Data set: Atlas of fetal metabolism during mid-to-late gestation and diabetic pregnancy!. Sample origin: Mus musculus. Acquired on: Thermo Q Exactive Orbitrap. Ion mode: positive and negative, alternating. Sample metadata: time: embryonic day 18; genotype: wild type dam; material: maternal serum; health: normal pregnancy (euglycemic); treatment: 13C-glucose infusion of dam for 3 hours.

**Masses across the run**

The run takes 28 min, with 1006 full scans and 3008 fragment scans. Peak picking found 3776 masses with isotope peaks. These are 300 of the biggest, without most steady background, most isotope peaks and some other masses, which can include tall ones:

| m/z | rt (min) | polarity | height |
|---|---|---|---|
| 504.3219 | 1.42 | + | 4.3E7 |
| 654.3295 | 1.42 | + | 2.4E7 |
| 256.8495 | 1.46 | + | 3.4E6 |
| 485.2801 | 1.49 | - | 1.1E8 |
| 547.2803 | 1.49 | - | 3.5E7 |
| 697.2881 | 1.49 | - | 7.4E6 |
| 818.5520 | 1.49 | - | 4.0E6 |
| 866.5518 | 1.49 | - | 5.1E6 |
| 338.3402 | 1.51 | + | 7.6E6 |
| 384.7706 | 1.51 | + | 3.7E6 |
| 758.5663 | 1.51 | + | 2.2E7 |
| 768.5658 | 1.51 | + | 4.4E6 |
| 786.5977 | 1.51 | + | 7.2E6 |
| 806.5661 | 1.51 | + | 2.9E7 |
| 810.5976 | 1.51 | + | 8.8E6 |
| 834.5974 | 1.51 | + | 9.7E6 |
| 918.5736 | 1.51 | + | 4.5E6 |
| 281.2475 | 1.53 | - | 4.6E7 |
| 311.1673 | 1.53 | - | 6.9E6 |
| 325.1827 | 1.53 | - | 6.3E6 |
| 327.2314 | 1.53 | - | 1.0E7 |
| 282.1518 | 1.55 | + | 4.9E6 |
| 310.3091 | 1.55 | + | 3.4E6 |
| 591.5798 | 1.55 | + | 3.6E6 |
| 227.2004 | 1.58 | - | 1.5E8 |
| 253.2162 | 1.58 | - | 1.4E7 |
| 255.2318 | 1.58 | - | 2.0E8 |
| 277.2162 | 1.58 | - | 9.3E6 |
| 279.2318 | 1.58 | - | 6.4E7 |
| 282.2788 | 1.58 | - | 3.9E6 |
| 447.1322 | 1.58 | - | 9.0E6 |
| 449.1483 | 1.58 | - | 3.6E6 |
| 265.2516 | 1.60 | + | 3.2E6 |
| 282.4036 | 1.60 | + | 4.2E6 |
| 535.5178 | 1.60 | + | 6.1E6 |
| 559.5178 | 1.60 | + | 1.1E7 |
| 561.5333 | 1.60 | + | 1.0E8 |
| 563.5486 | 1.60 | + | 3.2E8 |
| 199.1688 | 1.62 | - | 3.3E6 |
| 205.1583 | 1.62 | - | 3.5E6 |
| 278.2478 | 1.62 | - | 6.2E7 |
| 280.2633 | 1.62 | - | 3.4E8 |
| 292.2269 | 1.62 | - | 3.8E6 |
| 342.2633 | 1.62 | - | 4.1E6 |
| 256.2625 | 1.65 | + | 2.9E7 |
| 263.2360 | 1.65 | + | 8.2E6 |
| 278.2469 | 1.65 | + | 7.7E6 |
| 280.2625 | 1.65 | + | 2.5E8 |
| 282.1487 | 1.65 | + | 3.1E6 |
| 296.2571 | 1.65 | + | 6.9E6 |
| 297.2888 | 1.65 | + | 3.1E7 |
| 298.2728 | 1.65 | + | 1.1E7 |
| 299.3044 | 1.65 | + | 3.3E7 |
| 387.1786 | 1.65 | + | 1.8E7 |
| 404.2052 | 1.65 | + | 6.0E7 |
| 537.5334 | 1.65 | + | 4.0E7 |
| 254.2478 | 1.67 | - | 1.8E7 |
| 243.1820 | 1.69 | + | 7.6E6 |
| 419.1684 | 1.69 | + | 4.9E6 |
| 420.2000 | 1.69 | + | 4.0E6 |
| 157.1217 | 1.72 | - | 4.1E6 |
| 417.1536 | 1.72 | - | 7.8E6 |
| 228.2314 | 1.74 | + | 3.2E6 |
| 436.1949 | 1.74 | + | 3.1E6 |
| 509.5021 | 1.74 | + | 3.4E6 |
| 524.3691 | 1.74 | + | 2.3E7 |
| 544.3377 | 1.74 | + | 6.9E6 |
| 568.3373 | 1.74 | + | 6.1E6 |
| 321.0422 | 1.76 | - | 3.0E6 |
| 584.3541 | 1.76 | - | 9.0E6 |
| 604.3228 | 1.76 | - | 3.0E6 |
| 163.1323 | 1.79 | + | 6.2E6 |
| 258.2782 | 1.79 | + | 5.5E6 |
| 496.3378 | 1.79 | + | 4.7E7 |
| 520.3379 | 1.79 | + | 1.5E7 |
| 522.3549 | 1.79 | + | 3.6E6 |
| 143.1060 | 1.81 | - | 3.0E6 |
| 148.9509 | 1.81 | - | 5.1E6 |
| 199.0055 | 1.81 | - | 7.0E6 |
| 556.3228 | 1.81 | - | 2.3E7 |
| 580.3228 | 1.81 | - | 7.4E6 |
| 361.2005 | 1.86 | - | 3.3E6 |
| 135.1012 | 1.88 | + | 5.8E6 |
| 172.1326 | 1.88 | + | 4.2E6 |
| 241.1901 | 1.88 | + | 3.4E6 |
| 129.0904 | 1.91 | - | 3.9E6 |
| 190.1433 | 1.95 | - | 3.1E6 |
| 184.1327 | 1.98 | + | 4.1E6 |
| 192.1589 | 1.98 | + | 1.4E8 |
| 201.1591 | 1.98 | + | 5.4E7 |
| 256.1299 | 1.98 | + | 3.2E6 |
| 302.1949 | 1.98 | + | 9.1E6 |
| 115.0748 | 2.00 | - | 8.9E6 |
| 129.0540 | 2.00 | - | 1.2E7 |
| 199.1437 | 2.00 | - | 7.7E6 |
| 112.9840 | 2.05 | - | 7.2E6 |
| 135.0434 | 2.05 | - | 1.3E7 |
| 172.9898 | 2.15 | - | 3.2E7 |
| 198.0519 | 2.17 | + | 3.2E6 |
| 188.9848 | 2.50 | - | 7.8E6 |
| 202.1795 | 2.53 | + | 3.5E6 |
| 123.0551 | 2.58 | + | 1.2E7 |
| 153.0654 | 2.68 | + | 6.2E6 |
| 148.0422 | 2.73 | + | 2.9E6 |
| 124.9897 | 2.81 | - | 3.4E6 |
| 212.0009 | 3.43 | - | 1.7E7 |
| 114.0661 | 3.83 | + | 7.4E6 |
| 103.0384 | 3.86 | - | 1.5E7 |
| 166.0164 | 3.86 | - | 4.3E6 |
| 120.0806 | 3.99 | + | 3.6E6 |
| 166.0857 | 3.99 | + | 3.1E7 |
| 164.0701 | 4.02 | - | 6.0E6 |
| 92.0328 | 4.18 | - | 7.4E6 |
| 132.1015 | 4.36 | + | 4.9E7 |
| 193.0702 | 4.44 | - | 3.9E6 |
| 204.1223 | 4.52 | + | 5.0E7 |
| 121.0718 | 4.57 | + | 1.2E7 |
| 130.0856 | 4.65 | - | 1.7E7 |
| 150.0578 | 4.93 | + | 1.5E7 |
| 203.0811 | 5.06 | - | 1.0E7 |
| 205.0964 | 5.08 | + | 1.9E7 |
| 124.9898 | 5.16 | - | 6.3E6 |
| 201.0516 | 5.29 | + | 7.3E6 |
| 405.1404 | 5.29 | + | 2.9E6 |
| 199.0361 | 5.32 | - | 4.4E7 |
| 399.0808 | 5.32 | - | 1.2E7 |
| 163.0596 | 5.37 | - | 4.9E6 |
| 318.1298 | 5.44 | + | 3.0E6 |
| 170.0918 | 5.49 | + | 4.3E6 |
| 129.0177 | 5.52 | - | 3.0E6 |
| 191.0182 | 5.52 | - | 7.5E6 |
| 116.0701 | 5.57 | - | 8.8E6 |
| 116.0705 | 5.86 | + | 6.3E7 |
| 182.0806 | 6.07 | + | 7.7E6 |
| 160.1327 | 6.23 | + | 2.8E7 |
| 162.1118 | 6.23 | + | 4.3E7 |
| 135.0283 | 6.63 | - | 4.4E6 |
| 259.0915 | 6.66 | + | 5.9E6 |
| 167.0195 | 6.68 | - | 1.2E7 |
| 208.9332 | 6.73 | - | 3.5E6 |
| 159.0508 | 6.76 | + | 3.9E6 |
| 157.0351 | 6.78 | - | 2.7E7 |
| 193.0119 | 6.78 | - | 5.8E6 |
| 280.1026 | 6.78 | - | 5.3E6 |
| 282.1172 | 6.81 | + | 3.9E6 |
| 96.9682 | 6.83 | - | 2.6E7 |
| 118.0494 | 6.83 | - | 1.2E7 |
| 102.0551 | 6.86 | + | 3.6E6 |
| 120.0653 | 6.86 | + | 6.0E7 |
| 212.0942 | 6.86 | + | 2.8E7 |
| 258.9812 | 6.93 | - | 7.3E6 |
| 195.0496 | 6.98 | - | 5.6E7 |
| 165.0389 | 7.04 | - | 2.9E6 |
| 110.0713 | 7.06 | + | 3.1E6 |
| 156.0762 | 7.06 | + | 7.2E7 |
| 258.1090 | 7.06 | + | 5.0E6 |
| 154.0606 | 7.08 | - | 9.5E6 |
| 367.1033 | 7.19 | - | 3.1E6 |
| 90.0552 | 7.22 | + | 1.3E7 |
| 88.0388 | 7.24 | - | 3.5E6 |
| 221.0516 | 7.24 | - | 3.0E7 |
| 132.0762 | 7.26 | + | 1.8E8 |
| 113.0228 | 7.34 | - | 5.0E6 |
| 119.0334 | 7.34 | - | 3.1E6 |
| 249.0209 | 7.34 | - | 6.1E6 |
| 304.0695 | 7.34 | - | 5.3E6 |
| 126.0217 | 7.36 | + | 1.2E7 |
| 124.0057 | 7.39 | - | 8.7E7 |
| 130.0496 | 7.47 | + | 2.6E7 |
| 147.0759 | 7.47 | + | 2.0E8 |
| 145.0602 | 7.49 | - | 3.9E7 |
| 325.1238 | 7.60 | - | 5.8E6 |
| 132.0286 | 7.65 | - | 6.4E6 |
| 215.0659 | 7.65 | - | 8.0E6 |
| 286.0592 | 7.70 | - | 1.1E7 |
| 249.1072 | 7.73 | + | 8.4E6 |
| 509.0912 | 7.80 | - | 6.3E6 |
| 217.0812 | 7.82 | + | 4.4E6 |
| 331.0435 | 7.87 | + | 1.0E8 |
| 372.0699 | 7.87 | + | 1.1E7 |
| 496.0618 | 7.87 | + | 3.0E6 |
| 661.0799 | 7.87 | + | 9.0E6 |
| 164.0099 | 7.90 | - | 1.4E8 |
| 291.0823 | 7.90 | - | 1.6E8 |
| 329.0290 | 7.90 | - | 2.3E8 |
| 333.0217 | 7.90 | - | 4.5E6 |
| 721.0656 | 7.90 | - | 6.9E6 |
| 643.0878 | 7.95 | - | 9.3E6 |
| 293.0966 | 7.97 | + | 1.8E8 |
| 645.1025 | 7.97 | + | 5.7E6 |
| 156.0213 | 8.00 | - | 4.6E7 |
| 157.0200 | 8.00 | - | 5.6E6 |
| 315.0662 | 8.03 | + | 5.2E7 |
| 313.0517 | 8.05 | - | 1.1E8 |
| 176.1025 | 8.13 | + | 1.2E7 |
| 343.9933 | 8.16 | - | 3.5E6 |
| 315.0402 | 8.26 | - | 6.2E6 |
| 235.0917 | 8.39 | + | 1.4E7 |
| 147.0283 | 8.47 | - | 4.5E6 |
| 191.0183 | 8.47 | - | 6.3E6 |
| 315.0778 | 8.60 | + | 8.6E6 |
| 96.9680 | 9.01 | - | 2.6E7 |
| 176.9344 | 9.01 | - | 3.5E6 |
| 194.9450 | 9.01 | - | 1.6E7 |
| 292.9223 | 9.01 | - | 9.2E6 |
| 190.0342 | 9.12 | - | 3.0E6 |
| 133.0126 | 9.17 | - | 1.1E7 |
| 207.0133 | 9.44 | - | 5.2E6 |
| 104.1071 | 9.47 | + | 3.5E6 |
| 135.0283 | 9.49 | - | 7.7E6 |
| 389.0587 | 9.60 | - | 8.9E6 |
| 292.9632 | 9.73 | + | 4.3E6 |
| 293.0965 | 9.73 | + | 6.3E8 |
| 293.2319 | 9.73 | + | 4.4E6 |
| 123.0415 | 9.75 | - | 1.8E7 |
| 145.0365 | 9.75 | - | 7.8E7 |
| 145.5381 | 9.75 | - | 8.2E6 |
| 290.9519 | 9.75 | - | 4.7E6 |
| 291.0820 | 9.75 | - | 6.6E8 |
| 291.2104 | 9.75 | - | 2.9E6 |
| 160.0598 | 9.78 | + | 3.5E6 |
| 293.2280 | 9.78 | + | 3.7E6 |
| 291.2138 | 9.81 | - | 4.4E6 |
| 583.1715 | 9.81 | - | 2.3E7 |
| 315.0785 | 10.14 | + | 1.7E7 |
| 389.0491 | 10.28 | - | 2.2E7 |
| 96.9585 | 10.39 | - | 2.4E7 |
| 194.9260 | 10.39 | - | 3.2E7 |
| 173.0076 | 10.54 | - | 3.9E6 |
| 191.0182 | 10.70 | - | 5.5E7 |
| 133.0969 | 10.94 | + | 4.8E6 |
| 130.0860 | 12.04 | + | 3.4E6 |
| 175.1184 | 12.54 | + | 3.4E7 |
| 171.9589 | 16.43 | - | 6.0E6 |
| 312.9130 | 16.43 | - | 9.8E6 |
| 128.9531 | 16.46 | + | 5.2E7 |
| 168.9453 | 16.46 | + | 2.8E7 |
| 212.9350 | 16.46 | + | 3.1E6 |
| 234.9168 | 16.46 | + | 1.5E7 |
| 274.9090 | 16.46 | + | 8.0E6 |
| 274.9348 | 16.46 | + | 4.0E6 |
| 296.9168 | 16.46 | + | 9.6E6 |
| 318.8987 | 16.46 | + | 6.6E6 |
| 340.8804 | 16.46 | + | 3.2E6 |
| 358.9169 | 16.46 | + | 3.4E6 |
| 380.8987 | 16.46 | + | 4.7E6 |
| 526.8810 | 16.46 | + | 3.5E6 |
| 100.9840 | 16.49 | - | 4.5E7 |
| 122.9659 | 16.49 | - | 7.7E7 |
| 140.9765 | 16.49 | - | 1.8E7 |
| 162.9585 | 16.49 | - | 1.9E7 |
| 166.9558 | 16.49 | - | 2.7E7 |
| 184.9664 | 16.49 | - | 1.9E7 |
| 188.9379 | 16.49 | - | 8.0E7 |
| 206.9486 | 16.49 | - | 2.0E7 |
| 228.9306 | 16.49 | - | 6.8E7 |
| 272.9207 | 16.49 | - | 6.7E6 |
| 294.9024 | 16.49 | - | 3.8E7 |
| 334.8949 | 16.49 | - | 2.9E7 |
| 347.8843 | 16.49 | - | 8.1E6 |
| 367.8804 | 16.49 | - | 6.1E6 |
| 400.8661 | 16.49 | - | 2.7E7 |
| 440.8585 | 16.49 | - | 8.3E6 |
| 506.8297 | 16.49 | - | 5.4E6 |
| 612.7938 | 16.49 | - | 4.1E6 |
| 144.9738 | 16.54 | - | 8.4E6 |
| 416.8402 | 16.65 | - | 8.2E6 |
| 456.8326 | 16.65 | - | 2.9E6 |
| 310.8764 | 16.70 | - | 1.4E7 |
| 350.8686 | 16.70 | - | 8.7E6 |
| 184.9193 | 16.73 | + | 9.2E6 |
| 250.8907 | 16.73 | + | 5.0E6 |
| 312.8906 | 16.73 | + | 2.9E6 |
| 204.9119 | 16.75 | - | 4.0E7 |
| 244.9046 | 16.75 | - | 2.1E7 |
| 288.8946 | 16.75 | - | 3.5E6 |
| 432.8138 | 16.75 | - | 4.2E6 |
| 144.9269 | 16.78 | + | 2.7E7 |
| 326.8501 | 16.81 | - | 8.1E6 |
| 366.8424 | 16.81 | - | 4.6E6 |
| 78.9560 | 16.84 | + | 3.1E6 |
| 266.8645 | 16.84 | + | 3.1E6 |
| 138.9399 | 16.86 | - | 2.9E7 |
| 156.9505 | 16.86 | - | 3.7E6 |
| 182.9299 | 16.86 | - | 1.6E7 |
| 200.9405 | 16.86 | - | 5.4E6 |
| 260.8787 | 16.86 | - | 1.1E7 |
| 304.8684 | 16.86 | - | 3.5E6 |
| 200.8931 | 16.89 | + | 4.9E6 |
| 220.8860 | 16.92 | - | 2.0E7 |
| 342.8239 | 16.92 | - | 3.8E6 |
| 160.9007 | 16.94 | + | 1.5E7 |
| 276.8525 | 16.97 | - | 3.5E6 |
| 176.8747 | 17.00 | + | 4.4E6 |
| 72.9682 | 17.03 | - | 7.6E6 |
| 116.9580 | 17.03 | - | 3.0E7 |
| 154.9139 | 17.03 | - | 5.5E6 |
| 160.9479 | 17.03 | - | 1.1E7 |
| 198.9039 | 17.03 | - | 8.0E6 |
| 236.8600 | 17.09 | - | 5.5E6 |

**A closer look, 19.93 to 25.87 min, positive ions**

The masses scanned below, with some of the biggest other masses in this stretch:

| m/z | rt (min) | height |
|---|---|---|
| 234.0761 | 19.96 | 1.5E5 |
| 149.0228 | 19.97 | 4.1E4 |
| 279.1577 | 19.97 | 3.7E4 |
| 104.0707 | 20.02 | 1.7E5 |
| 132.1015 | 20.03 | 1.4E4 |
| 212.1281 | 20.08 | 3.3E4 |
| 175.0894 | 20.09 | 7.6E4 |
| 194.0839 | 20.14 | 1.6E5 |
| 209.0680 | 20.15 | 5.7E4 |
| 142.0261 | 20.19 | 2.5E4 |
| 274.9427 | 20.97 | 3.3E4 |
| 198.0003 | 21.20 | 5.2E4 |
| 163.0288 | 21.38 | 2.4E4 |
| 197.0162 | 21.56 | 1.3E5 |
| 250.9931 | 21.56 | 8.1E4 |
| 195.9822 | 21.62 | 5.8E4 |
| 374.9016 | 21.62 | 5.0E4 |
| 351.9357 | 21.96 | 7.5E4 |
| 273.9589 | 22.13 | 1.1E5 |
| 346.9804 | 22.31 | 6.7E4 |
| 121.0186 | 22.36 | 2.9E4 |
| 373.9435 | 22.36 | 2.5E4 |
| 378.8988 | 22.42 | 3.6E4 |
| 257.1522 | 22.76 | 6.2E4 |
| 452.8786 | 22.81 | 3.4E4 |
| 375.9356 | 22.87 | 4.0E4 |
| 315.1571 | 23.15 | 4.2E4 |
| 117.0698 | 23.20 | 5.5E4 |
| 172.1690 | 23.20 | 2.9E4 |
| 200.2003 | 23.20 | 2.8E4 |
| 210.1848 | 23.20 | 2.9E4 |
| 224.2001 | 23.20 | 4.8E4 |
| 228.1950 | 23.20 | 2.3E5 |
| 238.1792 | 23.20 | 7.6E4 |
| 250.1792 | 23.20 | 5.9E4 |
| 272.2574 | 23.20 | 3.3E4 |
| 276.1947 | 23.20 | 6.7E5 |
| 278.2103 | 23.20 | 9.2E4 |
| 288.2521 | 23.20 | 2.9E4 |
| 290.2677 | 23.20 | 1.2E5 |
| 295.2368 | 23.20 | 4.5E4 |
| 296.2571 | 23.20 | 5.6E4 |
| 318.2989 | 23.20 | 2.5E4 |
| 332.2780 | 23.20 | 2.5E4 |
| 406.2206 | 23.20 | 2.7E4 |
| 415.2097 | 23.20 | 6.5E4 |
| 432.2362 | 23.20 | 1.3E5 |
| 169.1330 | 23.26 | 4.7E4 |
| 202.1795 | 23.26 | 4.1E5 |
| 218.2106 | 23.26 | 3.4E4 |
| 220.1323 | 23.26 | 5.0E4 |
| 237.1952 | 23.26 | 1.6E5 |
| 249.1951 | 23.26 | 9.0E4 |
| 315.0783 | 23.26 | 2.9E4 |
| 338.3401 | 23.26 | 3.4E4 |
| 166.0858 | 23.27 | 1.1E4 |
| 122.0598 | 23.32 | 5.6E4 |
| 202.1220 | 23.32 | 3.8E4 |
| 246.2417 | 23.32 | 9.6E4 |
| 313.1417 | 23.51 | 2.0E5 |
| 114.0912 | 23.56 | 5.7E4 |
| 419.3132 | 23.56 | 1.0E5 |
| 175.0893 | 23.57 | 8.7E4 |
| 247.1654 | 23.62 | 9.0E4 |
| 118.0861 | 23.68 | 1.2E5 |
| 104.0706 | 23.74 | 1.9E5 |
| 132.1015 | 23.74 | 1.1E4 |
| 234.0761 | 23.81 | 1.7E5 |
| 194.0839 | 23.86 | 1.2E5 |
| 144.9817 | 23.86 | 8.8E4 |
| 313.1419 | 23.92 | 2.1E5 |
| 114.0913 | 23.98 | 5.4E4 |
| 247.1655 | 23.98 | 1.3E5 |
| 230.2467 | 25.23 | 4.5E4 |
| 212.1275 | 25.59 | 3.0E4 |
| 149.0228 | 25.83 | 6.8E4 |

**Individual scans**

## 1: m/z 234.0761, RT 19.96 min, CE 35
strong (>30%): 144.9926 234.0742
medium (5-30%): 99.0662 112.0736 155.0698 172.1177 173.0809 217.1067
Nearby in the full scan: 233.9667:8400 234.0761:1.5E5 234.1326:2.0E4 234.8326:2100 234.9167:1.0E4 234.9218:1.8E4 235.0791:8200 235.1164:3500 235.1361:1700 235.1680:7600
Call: Tentatively C[N+](C)(CCO)CCCS(=O)(=O)[O-] (C7H17NO4S, [M+Na]+).
Candidates for C7H17NO4S [M+Na]+, with the chance of each: C[N+](C)(CCO)CCCS(=O)(=O)[O-], p=0.59; other, p=0.41
Peak assignments: 112.0736: C4H11NNaO+; 144.9926: C3H6NaO3S+; 234.0742: precursor

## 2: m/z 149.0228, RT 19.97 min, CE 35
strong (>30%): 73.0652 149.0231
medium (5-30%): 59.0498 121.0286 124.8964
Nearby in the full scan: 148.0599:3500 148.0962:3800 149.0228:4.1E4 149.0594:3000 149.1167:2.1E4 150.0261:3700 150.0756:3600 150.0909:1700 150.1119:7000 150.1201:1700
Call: Ion formula probably C8H5O3+.

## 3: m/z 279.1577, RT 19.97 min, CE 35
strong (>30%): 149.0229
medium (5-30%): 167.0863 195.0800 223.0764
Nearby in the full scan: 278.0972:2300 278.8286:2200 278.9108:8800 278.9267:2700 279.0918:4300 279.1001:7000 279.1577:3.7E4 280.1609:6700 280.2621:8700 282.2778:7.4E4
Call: Likely formula C16H22O4 ([M+H]+, ion C16H23O4+).
Candidates for C16H22O4 [M+H]+, with the chance of each: Diisobutyl phthalate, CC(C)COC(=O)c1ccccc1C(=O)OCC(C)C, p=0.29; Dibutyl phthalate, CCCCOC(=O)c1ccccc1C(=O)OCCCC, p=0.05; MEHP, CCCCC(CC)COC(=O)c1ccccc1C(=O)O, p=0.03; other, p=0.63
Peak assignments: 149.0229: C8H5O3+; 167.0863: C13H11+; 195.0800: C14H11O+

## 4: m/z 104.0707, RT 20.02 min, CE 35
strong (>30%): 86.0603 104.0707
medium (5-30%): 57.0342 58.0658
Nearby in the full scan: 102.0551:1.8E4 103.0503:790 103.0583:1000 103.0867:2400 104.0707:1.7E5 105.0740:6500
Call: Tentatively 3-aminoisobutanoic acid, CC(CN)C(=O)O (C4H9NO2, [M+H]+).
Candidates for C4H9NO2 [M+H]+, with the chance of each: 3-aminoisobutanoic acid, CC(CN)C(=O)O, p=0.62; other, p=0.38
Peak assignments: 57.0342: C3H5O+; 58.0658: C3H8N+; 86.0603: C4H8NO+; 104.0707: precursor

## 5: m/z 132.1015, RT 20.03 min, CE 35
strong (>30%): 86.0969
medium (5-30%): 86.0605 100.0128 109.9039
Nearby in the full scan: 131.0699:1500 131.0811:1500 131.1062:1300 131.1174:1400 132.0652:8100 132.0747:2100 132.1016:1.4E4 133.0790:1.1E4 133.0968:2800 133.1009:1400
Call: Likely formula C6H13NO2 ([M+H]+, ion C6H14NO2+).
Candidates for C6H13NO2 [M+H]+, with the chance of each: Leucine, CC(C)CC(N)C(=O)O, p=0.27; Isoleucine, CCC(C)C(N)C(=O)O, p=0.03; other, p=0.70
Peak assignments: 86.0605: C4H8NO+; 86.0969: C5H12N+

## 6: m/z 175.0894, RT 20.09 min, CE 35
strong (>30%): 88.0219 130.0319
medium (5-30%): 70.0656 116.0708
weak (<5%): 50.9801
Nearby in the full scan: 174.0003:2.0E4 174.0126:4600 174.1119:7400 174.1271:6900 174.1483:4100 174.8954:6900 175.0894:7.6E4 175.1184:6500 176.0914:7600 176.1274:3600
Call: Tentatively N,N-dimethylmorpholine-4-carbothioamide, CN(C)C(=S)N1CCOCC1 (C7H14N2OS, [M+H]+).
Candidates for C7H14N2OS [M+H]+, with the chance of each: N,N-dimethylmorpholine-4-carbothioamide, CN(C)C(=S)N1CCOCC1, p=0.59; other, p=0.41
Peak assignments: 70.0656: C4H8N+; 88.0219: C3H6NS+; 130.0319: C5H8NOS+

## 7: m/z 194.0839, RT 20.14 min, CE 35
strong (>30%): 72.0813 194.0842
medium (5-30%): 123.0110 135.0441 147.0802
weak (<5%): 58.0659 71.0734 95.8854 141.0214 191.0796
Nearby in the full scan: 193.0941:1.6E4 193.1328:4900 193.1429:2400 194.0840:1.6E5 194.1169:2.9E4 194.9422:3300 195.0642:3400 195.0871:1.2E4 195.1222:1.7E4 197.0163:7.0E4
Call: Ion formula probably C7H16NO3S+.
Peak assignments: 58.0659: C3H8N+; 72.0813: C4H10N+; 123.0110: C3H7O3S+; 194.0842: precursor

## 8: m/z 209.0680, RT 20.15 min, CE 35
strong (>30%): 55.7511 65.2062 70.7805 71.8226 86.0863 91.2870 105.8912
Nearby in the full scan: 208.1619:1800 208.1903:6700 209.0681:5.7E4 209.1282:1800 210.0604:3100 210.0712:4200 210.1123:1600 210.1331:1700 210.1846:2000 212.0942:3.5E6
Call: The ion is C8H14KN2O2+. This ion alone may not settle the call. Much of the strong signal is not assigned to this ion.

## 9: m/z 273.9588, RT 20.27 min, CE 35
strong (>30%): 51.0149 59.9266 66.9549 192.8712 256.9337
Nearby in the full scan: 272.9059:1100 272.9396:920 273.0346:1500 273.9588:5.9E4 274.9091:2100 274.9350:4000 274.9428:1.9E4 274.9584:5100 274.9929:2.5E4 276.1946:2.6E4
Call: Ion formula probably C5H6ClN5NaOS2+. This scan alone may not settle the call.

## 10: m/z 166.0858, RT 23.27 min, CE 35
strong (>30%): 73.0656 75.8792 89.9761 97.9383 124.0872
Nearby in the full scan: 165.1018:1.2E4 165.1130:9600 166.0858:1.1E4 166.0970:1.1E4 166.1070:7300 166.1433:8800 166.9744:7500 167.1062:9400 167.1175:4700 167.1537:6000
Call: Ion formula probably C9H12NO2+. The spectrum may be mixed.
Peak assignments: 73.0656: C4H9O+

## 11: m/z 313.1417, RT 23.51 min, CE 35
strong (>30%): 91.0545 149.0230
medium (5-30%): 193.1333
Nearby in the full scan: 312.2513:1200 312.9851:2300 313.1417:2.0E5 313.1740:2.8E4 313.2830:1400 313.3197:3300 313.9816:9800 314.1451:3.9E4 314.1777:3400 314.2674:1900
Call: Likely Benzyl butyl phthalate, CCCCOC(=O)c1ccccc1C(=O)OCc1ccccc1 or a close isomer (C19H20O4, [M+H]+). Class: Benzene and substituted derivatives.
Peak assignments: 91.0545: C7H7+; 149.0230: C8H5O3+

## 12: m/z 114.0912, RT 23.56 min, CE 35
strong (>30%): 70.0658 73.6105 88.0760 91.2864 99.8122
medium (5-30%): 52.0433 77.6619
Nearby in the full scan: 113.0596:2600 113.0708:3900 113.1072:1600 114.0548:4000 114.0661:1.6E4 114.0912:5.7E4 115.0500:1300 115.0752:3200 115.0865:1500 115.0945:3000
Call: Likely formula C6H11NO ([M+H]+, ion C6H12NO+). Much of the strong signal is not assigned to this ion.

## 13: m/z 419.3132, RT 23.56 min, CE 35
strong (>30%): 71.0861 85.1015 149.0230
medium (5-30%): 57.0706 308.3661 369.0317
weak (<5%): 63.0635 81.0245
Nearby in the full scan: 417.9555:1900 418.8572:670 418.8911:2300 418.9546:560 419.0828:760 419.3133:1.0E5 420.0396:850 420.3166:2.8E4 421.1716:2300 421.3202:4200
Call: Likely formula C26H42O4 ([M+H]+, ion C26H43O4+). Class: Benzene and substituted derivatives.
Peak assignments: 57.0706: C4H9+; 71.0861: C5H11+; 85.1015: C6H13+; 149.0230: C8H5O3+

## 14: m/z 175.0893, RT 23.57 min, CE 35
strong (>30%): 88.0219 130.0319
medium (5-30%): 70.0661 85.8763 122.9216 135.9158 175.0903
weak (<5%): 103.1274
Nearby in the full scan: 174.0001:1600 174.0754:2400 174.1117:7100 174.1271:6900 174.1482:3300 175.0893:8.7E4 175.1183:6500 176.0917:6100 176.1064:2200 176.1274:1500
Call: Ion formula probably C7H15N2OS+.
Candidates for C7H14N2OS [M+H]+, with the chance of each: N,N-dimethylmorpholine-4-carbothioamide, CN(C)C(=S)N1CCOCC1, p=0.22; other, p=0.78
Peak assignments: 88.0219: C3H6NS+; 130.0319: C5H8NOS+; 175.0903: precursor

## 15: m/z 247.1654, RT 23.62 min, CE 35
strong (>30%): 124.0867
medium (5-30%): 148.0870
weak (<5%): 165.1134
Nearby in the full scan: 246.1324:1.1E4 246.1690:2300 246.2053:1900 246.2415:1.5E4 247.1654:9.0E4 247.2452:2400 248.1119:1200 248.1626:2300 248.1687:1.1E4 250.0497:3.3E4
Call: Ion formula probably C12H19N6+.
Peak assignments: 124.0867: C6H10N3+; 148.0870: C8H10N3+; 165.1134: C8H13N4+

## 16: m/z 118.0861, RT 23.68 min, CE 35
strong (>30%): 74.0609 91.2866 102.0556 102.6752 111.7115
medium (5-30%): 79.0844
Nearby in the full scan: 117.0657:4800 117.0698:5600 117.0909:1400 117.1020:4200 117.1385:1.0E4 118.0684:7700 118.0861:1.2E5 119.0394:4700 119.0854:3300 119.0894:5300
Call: The ion is C5H12NO2+. Much of the strong signal is not assigned to this ion.

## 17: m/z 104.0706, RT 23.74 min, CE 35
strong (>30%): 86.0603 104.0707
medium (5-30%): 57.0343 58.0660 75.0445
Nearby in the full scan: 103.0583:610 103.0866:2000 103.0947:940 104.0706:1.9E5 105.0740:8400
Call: Tentatively 3-aminoisobutanoic acid, CC(CN)C(=O)O (C4H9NO2, [M+H]+).
Candidates for C4H9NO2 [M+H]+, with the chance of each: 3-aminoisobutanoic acid, CC(CN)C(=O)O, p=0.62; other, p=0.38
Peak assignments: 57.0343: C3H5O+; 58.0660: C3H8N+; 75.0445: C3H7O2+; 86.0603: C4H8NO+; 104.0707: precursor

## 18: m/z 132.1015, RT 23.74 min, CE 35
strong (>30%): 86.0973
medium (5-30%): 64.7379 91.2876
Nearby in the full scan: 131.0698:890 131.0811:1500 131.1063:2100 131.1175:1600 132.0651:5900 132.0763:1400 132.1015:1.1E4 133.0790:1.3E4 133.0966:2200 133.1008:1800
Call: Likely formula C6H13NO2 ([M+H]+, ion C6H14NO2+). This scan alone may not settle the call.
Candidates for C6H13NO2 [M+H]+, with the chance of each: Leucine, CC(C)CC(N)C(=O)O, p=0.10; Isoleucine, CCC(C)C(N)C(=O)O, p=0.04; other, p=0.86
Peak assignments: 86.0973: C5H12N+

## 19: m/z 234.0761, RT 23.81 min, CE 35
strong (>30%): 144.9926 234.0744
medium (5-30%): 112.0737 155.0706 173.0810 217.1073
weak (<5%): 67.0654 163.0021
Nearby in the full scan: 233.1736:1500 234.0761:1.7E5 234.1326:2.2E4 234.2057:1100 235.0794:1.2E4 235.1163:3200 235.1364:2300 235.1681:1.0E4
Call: Tentatively C[N+](C)(CCO)CCCS(=O)(=O)[O-] (C7H17NO4S, [M+Na]+).
Candidates for C7H17NO4S [M+Na]+, with the chance of each: C[N+](C)(CCO)CCCS(=O)(=O)[O-], p=0.59; other, p=0.41
Peak assignments: 112.0737: C4H11NNaO+; 144.9926: C3H6NaO3S+; 234.0744: precursor

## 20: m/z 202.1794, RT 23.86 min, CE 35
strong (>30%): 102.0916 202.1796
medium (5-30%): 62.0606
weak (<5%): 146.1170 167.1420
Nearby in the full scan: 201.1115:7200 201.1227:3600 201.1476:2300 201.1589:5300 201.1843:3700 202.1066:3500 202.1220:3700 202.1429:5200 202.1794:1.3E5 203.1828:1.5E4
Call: Likely 4-Hydroxy-1-(2-hydroxyethyl)-2,2,6,6-tetramethylpiperidine, CC1(C)CC(O)CC(C)(C)N1CCO (C11H23NO2, [M+H]+).
Candidates for C11H23NO2 [M+H]+, with the chance of each: 4-Hydroxy-1-(2-hydroxyethyl)-2,2,6,6-tetramethylpiperidine, CC1(C)CC(O)CC(C)(C)N1CCO, p=0.78; 1-(2-hydroxyethyl)-2,2,5,6-tetramethylpiperidin-4-ol, CC1C(O)CC(C)(C)N(CCO)C1C, p=0.04; 1-(2-hydroxyethyl)-2,2,5,5-tetramethylpiperidin-4-ol, CC1(C)CN(CCO)C(C)(C)CC1O, p=0.04; other, p=0.14
Peak assignments: 62.0606: C2H8NO+; 102.0916: C5H12NO+; 146.1170: C7H16NO2+; 167.1420: C11H19O+; 202.1796: precursor

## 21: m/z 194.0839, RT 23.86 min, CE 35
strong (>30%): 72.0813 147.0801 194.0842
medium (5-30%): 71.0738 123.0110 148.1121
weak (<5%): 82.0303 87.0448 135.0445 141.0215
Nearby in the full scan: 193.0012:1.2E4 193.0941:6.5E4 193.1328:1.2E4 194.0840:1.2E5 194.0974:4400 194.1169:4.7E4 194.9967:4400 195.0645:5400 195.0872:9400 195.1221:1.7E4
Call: Likely formula C7H17NO4S ([M+H-H2O]+, ion C7H16NO3S+). This scan alone may not settle the call.
Candidates for C7H17NO4S [M+H-H2O]+, with the chance of each: 3-[2-hydroxypropyl(methyl)amino]propane-1-sulfonic acid, CC(O)CN(C)CCCS(=O)(=O)O, p=0.32; other, p=0.68
Peak assignments: 72.0813: C4H10N+; 87.0448: C4H7O2+; 123.0110: C3H7O3S+; 194.0842: precursor

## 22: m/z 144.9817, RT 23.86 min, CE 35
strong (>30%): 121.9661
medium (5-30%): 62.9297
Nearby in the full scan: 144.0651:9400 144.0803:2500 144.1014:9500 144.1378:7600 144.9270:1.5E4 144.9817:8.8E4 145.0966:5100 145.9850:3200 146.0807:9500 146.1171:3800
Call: Likely inorganic or metal-containing ion. This scan alone may not settle the call.

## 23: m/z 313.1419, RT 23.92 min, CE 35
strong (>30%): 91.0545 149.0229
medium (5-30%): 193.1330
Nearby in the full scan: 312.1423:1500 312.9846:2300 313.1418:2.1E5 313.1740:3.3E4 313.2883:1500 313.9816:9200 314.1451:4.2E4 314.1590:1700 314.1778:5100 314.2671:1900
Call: Likely Benzyl butyl phthalate, CCCCOC(=O)c1ccccc1C(=O)OCc1ccccc1 or a close isomer (C19H20O4, [M+H]+).
Peak assignments: 91.0545: C7H7+; 149.0229: C8H5O3+

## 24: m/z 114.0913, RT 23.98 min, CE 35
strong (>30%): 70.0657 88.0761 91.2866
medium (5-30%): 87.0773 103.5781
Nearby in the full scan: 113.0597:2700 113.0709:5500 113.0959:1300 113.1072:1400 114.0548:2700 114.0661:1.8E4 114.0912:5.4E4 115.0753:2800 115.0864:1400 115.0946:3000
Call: The ion is C6H12NO+. This scan alone may not settle the call.
Candidates for C6H11NO [M+H]+, with the chance of each: 2,4,5-trimethyl-2,5-dihydro-1,3-oxazole, CC1=NC(C)OC1C, p=0.24; other, p=0.76
Peak assignments: 70.0657: C4H8N+; 88.0761: C4H10NO+

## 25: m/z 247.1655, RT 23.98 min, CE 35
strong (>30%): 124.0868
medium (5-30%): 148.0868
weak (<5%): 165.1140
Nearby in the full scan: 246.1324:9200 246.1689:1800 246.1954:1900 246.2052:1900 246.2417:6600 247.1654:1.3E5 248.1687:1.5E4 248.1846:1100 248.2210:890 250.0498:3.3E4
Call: Ion formula probably C12H19N6+.
Peak assignments: 124.0868: C6H10N3+; 148.0868: C8H10N3+; 165.1140: C8H13N4+

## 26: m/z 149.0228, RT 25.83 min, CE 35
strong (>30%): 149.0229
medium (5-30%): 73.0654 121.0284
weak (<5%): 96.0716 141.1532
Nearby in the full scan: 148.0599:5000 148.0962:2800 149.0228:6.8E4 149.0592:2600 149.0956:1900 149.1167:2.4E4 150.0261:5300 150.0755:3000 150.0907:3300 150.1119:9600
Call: The ion is C8H5O3+. Possibly formed in the source.

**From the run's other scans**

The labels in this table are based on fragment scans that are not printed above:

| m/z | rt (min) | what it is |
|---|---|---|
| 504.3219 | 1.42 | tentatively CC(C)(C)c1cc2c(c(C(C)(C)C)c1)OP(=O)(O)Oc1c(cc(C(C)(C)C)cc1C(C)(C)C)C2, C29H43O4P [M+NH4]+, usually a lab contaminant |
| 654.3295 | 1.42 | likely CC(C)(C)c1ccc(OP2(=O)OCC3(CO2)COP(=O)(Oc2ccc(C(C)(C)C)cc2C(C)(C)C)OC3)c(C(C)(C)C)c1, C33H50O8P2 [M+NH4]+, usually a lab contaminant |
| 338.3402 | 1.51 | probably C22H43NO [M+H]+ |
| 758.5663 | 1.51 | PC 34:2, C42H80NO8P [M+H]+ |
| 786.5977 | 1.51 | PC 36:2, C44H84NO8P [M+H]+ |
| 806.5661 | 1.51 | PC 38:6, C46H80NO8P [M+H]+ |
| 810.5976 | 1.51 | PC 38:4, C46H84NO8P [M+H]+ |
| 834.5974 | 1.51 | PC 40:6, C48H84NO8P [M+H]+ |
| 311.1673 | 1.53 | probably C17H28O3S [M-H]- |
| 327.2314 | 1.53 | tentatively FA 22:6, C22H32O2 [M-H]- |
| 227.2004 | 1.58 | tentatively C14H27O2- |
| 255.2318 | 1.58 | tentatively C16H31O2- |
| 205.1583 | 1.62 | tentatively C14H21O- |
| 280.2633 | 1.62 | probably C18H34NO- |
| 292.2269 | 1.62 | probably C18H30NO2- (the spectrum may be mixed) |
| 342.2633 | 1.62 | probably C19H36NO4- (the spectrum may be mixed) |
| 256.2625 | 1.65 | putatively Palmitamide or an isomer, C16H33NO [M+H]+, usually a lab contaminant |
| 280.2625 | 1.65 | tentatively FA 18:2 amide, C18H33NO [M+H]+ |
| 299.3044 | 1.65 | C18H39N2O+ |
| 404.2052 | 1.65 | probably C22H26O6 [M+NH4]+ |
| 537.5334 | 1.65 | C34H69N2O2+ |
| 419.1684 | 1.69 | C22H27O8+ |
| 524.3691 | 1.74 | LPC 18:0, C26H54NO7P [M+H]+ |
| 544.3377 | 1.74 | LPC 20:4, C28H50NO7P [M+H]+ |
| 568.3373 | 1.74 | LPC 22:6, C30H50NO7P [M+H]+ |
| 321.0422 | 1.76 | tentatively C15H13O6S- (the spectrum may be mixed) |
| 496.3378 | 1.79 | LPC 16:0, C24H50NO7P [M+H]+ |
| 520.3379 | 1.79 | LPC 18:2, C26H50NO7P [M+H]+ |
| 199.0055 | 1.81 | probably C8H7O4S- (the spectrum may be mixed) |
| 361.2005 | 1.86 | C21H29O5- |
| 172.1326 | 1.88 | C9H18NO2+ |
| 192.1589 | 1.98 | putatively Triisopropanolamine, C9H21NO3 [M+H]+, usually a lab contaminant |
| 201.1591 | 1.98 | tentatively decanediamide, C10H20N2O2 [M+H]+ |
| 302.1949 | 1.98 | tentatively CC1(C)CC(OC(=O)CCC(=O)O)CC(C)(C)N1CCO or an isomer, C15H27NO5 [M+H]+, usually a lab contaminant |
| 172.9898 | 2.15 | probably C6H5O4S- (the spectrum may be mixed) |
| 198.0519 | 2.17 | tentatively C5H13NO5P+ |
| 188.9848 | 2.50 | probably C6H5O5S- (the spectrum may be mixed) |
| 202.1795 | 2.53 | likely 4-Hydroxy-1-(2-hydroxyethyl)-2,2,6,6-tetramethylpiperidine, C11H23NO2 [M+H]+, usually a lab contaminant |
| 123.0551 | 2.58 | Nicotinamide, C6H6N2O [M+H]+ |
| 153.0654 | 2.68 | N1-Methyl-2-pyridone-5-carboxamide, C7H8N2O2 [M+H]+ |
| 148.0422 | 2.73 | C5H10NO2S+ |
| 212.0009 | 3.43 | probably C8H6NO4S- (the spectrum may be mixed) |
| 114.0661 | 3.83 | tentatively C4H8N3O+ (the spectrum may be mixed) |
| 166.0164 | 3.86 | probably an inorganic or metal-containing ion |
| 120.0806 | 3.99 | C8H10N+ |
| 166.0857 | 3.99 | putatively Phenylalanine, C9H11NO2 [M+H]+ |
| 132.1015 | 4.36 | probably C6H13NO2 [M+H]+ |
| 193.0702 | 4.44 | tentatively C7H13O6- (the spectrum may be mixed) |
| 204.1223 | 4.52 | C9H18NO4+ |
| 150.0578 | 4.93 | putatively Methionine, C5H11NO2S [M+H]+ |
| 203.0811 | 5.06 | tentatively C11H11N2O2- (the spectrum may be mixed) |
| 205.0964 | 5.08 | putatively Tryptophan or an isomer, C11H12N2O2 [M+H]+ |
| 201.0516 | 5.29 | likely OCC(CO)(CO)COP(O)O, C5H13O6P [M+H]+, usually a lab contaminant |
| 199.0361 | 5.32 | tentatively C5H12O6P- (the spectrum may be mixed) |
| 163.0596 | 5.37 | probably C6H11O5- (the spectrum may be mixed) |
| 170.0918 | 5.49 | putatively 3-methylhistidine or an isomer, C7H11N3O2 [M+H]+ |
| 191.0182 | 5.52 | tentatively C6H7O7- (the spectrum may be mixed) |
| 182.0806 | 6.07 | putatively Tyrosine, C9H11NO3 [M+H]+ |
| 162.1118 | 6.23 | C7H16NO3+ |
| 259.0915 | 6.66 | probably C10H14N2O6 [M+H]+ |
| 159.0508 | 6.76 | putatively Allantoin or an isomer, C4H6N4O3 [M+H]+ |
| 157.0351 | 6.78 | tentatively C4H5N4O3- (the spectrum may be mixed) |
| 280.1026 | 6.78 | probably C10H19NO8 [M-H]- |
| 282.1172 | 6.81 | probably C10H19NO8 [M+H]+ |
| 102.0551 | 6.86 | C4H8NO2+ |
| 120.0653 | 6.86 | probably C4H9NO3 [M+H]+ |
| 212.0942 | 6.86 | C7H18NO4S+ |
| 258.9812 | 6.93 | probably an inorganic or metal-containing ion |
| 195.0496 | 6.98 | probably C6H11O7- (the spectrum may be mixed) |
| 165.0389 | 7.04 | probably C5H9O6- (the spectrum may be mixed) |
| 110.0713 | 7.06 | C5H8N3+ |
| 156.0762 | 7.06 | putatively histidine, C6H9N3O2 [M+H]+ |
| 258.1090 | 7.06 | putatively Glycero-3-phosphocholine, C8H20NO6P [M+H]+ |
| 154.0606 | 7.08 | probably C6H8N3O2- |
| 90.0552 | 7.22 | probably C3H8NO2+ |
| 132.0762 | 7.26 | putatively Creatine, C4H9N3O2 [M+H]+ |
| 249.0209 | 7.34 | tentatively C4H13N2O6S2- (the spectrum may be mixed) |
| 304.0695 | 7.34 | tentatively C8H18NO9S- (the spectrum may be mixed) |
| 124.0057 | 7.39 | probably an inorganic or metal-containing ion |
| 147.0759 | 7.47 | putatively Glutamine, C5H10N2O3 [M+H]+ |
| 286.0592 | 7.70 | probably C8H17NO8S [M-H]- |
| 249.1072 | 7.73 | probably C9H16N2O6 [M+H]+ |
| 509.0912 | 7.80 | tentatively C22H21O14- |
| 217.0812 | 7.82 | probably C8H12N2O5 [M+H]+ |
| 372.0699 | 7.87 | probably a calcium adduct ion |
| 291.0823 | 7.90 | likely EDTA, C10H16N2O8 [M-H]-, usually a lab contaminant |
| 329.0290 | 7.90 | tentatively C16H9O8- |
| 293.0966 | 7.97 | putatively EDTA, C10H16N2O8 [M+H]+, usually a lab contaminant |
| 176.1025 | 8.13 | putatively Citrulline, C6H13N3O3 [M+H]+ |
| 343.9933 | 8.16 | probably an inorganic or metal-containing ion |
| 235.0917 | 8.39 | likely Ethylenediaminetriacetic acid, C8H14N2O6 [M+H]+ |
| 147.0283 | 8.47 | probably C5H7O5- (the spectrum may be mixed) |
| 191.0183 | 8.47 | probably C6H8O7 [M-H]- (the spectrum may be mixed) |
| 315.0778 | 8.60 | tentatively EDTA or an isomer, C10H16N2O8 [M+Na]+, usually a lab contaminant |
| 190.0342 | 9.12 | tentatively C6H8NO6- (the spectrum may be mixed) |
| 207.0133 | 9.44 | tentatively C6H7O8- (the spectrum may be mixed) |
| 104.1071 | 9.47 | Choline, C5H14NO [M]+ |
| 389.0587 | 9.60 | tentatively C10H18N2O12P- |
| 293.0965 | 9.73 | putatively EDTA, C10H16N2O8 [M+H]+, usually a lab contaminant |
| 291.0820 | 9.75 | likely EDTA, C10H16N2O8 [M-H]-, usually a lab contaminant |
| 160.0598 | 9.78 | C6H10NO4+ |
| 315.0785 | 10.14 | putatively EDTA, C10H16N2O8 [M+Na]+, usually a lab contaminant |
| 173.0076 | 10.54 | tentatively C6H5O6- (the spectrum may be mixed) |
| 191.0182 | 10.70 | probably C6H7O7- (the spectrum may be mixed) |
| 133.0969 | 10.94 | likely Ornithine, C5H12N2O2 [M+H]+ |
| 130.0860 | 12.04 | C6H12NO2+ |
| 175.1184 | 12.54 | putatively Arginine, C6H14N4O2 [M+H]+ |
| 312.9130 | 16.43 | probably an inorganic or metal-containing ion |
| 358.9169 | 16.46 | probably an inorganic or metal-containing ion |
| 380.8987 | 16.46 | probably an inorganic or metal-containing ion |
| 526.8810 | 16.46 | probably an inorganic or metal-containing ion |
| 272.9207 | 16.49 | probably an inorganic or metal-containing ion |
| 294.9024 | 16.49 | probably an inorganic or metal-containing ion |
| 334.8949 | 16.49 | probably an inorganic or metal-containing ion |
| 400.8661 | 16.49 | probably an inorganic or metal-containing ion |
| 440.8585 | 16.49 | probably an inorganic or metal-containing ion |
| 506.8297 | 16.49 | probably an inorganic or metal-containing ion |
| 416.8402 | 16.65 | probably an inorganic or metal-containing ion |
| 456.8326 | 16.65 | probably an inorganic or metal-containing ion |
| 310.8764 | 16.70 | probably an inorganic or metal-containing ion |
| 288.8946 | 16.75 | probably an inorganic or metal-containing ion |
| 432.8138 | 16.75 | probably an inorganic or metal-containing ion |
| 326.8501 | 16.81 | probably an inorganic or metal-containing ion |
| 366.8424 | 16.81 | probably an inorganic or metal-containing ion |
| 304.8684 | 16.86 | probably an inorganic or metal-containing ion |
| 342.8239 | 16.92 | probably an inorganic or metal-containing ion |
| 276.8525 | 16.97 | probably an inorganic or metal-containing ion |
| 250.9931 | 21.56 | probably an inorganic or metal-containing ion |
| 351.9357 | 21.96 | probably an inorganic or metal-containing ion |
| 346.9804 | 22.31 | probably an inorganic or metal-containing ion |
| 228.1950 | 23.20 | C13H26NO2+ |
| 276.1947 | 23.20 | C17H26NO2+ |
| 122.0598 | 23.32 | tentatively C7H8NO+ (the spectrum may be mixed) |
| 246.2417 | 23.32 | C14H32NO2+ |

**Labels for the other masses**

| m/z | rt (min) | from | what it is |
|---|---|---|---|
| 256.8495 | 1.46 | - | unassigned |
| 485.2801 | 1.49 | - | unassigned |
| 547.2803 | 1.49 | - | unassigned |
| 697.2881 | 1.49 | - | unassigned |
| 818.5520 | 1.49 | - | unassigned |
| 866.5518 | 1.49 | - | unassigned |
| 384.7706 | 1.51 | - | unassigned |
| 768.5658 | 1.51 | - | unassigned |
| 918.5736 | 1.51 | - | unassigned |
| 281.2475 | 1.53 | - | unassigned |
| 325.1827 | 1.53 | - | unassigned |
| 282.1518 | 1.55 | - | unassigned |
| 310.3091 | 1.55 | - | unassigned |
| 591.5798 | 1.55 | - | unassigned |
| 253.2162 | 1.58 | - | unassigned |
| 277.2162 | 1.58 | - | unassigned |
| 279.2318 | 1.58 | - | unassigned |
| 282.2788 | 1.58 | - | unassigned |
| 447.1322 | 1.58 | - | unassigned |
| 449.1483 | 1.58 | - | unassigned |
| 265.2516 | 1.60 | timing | probably [M+H-NH3]+ of the molecule that gives 299.3044 (C18H35NO) |
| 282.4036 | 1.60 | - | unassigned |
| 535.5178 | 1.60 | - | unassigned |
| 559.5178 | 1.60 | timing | probably [2M+H]+ of the molecule that gives 280.2625 (tentatively FA 18:2 amide) |
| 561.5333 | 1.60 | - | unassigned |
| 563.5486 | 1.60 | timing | probably [2M+H]+ of the molecule that gives 299.3044 (C18H35NO) |
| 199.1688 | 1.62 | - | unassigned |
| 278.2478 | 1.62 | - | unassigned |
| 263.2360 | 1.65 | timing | probably [M+H-NH3]+ of the molecule that gives 280.2625 (tentatively FA 18:2 amide) |
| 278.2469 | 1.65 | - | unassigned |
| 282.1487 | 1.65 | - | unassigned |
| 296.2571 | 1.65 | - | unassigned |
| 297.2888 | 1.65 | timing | probably [M+NH4]+ of the molecule that gives 280.2625 (tentatively FA 18:2 amide) |
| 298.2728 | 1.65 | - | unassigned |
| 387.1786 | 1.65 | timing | probably [M+H]+ of the molecule that gives 404.2052 (C22H26O6) |
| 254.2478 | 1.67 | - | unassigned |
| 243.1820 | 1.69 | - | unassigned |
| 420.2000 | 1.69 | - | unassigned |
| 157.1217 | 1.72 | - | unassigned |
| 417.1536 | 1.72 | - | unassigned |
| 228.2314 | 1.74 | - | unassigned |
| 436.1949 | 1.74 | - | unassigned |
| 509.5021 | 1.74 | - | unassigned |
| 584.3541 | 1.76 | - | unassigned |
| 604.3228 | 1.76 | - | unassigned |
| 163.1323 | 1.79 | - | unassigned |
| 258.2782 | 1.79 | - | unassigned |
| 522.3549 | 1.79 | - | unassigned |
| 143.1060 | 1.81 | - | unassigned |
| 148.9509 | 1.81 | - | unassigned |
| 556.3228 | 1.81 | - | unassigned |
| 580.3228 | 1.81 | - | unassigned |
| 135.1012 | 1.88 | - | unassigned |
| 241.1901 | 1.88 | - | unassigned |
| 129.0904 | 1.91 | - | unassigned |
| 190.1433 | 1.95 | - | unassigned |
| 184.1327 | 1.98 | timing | probably [M+H-NH3]+ of the molecule that gives 201.1591 (tentatively decanediamide) |
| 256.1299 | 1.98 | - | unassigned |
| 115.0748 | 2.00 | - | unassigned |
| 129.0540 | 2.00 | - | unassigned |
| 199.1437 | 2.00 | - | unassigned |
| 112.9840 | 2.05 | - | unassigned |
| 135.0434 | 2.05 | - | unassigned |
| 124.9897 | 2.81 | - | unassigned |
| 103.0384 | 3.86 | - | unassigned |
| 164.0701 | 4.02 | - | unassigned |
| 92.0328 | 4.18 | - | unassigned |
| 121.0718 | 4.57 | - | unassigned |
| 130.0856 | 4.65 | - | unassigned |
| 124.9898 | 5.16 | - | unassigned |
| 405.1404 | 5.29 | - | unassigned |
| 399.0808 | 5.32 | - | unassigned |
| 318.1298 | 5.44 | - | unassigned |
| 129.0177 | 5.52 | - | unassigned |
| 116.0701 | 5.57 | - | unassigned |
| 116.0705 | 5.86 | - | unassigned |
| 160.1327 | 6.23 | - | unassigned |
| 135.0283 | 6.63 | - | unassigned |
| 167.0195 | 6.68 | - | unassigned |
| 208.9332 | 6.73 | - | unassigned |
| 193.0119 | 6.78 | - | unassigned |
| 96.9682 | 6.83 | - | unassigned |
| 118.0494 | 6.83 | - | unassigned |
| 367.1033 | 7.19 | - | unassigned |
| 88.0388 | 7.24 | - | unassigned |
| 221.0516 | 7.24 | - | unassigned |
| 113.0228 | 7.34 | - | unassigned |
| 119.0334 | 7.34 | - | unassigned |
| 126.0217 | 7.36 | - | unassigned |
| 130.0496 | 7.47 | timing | probably [M+H-NH3]+ of the molecule that gives 147.0759 (putatively Glutamine) |
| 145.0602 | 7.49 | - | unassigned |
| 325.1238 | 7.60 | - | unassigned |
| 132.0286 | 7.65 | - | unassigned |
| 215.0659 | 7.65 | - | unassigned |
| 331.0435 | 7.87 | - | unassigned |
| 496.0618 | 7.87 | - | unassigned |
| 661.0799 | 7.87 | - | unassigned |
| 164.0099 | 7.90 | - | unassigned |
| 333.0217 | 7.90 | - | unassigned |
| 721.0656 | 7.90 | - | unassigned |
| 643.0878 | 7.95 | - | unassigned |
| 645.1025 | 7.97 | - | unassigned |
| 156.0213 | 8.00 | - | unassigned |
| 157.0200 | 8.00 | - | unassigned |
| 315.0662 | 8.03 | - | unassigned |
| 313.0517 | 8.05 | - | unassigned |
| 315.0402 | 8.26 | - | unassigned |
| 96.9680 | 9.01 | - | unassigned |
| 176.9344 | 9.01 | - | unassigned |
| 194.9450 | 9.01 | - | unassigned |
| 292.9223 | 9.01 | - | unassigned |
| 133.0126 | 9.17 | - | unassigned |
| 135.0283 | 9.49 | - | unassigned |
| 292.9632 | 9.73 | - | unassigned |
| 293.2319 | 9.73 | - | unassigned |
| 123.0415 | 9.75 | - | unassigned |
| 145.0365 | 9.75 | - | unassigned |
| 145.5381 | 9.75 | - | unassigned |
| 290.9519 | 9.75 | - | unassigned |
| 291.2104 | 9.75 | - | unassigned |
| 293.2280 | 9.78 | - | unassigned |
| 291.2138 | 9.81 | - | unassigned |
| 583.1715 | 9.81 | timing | probably [2M-H]- of the molecule that gives 291.0820 (likely EDTA), usually a lab contaminant |
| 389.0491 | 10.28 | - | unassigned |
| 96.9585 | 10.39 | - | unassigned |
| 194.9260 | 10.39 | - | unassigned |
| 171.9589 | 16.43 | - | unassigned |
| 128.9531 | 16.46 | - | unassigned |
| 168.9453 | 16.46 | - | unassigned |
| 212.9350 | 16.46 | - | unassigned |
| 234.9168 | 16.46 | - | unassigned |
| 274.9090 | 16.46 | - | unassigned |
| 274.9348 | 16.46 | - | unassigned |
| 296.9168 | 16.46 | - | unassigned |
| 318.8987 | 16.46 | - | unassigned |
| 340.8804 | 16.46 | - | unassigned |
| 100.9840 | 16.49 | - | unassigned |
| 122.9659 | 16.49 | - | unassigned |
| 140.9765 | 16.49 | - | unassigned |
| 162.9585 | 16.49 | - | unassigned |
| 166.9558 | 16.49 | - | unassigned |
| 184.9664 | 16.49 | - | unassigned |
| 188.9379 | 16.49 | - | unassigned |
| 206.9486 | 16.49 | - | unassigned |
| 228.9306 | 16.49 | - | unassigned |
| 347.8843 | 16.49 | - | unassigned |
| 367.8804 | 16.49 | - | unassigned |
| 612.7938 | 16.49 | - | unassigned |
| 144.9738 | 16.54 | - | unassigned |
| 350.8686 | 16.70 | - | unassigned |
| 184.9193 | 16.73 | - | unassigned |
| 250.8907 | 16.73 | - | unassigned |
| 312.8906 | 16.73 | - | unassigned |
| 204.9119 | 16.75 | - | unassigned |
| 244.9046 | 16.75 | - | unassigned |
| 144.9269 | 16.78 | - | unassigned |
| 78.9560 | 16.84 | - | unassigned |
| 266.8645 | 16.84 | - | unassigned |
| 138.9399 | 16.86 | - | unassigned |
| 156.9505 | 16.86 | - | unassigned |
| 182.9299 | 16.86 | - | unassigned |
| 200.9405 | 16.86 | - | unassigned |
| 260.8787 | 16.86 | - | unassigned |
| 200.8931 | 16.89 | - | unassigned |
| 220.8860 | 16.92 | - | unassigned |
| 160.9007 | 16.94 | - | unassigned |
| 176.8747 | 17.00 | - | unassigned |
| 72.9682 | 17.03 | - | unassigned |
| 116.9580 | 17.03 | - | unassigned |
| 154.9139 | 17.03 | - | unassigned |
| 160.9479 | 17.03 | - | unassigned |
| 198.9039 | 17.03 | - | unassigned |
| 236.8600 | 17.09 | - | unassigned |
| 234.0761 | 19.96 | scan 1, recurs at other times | tentatively C[N+](C)(CCO)CCCS(=O)(=O)[O-], C7H17NO4S [M+Na]+, usually a lab contaminant (perhaps background, or a peak's tail) |
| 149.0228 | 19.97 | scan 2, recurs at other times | tentatively C8H5O3+ (perhaps background, or a peak's tail) |
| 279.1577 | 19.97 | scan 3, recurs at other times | probably C16H22O4 [M+H]+ (perhaps background, or a peak's tail) |
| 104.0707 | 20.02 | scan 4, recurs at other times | tentatively 3-aminoisobutanoic acid, C4H9NO2 [M+H]+ (perhaps background, or a peak's tail) |
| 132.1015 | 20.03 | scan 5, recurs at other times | probably C6H13NO2 [M+H]+ (perhaps background, or a peak's tail) |
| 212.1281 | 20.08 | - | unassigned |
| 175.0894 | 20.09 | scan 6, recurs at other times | tentatively N,N-dimethylmorpholine-4-carbothioamide, C7H14N2OS [M+H]+ (perhaps background, or a peak's tail) |
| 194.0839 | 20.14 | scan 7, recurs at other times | tentatively C7H16NO3S+ (perhaps background, or a peak's tail) |
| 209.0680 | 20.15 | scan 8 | probably C8H14KN2O2+ (the spectrum may be mixed) |
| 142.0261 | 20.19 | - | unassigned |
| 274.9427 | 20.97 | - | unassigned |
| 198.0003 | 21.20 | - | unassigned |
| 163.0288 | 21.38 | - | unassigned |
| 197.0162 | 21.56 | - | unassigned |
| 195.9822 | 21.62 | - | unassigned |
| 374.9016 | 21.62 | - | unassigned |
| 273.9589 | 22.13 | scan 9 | tentatively C5H6ClN5NaOS2+ |
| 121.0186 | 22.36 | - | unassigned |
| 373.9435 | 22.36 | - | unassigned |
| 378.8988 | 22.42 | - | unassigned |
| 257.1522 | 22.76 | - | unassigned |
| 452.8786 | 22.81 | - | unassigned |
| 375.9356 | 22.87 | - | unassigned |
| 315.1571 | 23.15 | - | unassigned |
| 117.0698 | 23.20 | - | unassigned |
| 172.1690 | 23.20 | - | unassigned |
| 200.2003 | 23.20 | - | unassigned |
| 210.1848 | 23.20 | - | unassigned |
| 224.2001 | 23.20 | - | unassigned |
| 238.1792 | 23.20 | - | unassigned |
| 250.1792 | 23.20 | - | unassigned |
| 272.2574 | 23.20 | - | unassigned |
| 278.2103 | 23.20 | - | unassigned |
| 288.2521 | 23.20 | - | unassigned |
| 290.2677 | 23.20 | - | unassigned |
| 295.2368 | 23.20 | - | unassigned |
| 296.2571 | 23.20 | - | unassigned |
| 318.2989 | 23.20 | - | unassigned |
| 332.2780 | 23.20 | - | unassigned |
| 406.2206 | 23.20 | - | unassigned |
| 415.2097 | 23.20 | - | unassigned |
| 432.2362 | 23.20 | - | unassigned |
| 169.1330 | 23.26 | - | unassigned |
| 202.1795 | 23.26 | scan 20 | likely 4-Hydroxy-1-(2-hydroxyethyl)-2,2,6,6-tetramethylpiperidine, C11H23NO2 [M+H]+, usually a lab contaminant |
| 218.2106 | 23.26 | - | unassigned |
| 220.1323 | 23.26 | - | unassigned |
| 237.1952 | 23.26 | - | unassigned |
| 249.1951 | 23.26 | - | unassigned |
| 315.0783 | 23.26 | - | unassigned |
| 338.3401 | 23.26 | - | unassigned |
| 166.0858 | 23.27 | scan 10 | tentatively C9H12NO2+ (the spectrum may be mixed) |
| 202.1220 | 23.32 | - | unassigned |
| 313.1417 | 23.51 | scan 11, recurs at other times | likely Benzyl butyl phthalate or an isomer, C19H20O4 [M+H]+, usually a lab contaminant (perhaps background, or a peak's tail) |
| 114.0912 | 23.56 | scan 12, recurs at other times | probably C6H11NO [M+H]+ (the spectrum may be mixed) (perhaps background, or a peak's tail) |
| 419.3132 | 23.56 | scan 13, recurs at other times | probably C26H42O4 [M+H]+ (perhaps background, or a peak's tail) |
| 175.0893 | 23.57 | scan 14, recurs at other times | tentatively C7H15N2OS+ (perhaps background, or a peak's tail) |
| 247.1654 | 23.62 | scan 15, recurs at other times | tentatively C12H19N6+ (perhaps background, or a peak's tail) |
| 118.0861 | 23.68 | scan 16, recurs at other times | probably C5H12NO2+ (the spectrum may be mixed) (perhaps background, or a peak's tail) |
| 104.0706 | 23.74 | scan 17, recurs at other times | tentatively 3-aminoisobutanoic acid, C4H9NO2 [M+H]+ (perhaps background, or a peak's tail) |
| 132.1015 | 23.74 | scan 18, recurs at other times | probably C6H13NO2 [M+H]+ (perhaps background, or a peak's tail) |
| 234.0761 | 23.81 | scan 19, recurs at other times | tentatively C[N+](C)(CCO)CCCS(=O)(=O)[O-], C7H17NO4S [M+Na]+, usually a lab contaminant (perhaps background, or a peak's tail) |
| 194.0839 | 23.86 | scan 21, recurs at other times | probably C7H17NO4S [M+H-H2O]+ (perhaps background, or a peak's tail) |
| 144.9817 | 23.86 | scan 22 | probably an inorganic or metal-containing ion |
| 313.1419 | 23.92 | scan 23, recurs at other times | likely Benzyl butyl phthalate or an isomer, C19H20O4 [M+H]+, usually a lab contaminant (perhaps background, or a peak's tail) |
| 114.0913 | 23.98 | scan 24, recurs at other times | probably C6H12NO+ (perhaps background, or a peak's tail) |
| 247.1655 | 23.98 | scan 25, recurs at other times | tentatively C12H19N6+ (perhaps background, or a peak's tail) |
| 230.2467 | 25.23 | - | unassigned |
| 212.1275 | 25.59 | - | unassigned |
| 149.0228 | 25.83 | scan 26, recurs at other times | probably C8H5O3+ (perhaps background, or a peak's tail) |

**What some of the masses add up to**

- At 1.65 min, 4 masses probably come from one molecule, tentatively FA 18:2 amide (C18H33NO): 280.2625 [M+H]+, 297.2888 [M+NH4]+, 559.5178 [2M+H]+ and 263.2360 [M+H-NH3]+.
- At 1.65 min, 2 masses probably come from one molecule, C22H26O6: 404.2052 [M+NH4]+ and 387.1786 [M+H]+.
- At 1.65 min, 3 masses probably come from one molecule, C18H35NO: 299.3044 [M+NH4]+, 563.5486 [2M+H]+ and 265.2516 [M+H-NH3]+.
- At 1.98 min, 2 masses probably come from one molecule, tentatively decanediamide (C10H20N2O2): 201.1591 [M+H]+ and 184.1327 [M+H-NH3]+.
- At 7.47 min, 2 masses probably come from one molecule, putatively Glutamine (C5H10N2O3): 147.0759 [M+H]+ and 130.0496 [M+H-NH3]+.
- At 9.75 min, 2 masses probably come from one molecule, likely EDTA (C10H16N2O8), usually a lab contaminant: 291.0820 [M-H]- and 583.1715 [2M-H]-.